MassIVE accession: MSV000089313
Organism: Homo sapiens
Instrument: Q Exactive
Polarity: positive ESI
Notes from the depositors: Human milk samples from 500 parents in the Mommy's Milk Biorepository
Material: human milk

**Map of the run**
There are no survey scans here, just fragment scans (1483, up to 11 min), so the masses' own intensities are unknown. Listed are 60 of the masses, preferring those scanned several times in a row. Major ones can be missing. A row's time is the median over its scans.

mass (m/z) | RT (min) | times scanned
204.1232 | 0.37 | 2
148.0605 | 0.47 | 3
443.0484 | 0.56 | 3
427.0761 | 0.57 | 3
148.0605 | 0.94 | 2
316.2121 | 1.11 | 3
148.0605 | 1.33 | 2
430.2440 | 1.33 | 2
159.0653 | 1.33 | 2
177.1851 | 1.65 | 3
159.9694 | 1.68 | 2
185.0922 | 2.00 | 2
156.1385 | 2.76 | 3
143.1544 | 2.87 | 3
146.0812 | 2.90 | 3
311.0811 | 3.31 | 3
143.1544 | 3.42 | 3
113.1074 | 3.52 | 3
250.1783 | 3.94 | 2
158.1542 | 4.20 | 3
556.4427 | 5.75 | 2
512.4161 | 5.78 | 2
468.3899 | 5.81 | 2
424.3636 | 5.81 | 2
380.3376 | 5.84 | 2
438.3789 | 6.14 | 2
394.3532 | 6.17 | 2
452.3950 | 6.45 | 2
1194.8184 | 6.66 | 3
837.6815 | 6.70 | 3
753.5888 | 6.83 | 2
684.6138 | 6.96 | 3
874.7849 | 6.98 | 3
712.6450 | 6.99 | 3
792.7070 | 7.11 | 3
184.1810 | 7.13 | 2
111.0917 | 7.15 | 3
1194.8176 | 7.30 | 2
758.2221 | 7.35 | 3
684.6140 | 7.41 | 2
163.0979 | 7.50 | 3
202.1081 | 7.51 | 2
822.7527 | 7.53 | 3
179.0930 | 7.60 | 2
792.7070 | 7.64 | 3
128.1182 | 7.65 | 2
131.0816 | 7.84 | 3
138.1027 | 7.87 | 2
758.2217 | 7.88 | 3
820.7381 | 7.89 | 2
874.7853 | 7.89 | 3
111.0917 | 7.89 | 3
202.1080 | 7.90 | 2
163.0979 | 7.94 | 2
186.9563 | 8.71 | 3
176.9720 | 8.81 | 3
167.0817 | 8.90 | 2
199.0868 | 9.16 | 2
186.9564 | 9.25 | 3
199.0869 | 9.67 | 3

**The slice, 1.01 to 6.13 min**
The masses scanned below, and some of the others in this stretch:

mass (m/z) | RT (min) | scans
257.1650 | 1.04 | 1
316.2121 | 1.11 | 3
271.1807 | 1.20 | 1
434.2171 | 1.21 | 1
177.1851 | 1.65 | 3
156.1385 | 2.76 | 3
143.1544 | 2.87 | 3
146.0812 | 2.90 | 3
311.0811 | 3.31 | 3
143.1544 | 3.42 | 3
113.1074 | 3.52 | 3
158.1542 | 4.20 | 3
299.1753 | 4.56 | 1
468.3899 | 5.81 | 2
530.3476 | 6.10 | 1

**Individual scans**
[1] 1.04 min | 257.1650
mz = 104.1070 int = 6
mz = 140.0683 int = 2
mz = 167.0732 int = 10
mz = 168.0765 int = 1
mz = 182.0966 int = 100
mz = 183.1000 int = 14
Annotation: [M+H]+ of C16H20N2O; best candidate, uncertain: N-methyl-2-(1-phenyl-1-pyridin-2-ylethoxy)ethanamine, CNCCOC(C)(c1ccccc1)c1ccccn1.
Annotated peaks: 104.1070 C5H14NO+ | 167.0732 C12H9N+• | 182.0966 C13H12N+
Possible structures for C16H20N2O [M+H]+ (probability): 51% N-methyl-2-(1-phenyl-1-pyridin-2-ylethoxy)ethanamine, CNCCOC(C)(c1ccccc1)c1ccccn1 | 3% CC(OCCCN)(c1ccccc1)c1ccccn1 (in silico) | 46% other

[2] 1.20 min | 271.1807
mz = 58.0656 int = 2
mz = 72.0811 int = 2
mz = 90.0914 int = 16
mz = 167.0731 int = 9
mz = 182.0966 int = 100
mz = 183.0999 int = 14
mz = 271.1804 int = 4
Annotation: Likely Doxylamine, CN(C)CCOC(C)(c1ccccc1)c1ccccn1 (C17H22N2O, [M+H]+). Likely class: Benzene and substituted derivatives.
Annotated peaks: 90.0914 C4H12NO+ | 182.0966 C13H12N+ | 271.1804 precursor
Possible structures for C17H22N2O [M+H]+ (probability): 87% Doxylamine, CN(C)CCOC(C)(c1ccccc1)c1ccccn1 | 13% other

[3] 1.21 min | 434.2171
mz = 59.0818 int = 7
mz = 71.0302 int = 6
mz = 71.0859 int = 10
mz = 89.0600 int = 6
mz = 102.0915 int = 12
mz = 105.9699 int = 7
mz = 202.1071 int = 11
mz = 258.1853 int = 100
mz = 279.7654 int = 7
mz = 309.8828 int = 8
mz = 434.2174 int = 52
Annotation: [M+H]+ of C23H31NO7; a weak lead is dextrorphan O-glucuronide, CN1CCC23CCCCC2C1Cc1ccc(OC2OC(C(=O)O)C(O)C(O)C2O)cc13 or something close to it.
Annotated peaks: 71.0859 C5H11+ | 89.0600 C4H9O2+ | 102.0915 C5H12NO+ | 202.1071 C9H16NO4+ | 258.1853 C17H24NO+ | 434.2174 precursor

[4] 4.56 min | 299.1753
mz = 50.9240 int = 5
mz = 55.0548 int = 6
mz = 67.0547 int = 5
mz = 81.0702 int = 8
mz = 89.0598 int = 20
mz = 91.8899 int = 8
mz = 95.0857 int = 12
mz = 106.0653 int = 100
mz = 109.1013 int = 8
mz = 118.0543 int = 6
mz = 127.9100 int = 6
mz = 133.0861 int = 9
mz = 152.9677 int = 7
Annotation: Best ion formula, uncertain: C18H23N2O2+.
Annotated peaks: 55.0548 C4H7+ | 67.0547 C5H7+ | 81.0702 C6H9+ | 95.0857 C7H11+ | 106.0653 C7H8N+ | 109.1013 C8H13+

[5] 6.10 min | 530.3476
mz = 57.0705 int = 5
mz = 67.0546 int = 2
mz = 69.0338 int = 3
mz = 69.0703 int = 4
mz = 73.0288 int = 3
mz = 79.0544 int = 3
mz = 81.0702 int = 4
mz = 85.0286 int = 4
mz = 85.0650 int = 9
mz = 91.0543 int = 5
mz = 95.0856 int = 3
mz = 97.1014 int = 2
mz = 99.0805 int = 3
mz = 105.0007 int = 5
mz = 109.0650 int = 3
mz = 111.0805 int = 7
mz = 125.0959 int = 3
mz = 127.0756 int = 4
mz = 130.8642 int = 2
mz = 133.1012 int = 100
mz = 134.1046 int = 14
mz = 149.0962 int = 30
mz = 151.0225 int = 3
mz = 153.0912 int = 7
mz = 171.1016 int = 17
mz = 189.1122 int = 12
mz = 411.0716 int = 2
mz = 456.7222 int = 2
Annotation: Best ion formula, uncertain: C31H48NO6+.
Annotated peaks: 57.0705 C4H9+ | 85.0650 C5H9O+ | 91.0543 C7H7+ | 111.0805 C7H11O+ | 127.0756 C7H11O2+ | 133.1012 C10H13+ | 149.0962 C10H13O+ | 153.0912 C9H13O2+ | 171.1016 C9H15O3+ | 189.1122 C9H17O4+

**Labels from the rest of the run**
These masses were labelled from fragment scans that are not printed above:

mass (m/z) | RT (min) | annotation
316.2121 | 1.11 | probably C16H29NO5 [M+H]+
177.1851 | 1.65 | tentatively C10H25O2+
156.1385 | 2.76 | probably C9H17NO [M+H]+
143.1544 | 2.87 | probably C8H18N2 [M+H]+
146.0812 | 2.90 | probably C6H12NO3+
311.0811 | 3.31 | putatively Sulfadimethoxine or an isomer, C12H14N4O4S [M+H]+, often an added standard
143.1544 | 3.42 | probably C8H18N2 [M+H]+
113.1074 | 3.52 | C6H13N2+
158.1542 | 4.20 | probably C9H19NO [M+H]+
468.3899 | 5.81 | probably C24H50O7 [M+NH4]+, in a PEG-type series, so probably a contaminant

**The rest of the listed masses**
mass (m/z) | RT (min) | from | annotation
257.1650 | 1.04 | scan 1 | tentatively N-methyl-2-(1-phenyl-1-pyridin-2-ylethoxy)ethanamine, C16H20N2O [M+H]+
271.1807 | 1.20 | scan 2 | likely Doxylamine, C17H22N2O [M+H]+
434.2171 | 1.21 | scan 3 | tentatively dextrorphan O-glucuronide or an isomer, C23H31NO7 [M+H]+
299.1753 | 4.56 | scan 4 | tentatively C18H23N2O2+
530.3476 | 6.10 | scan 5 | tentatively C31H48NO6+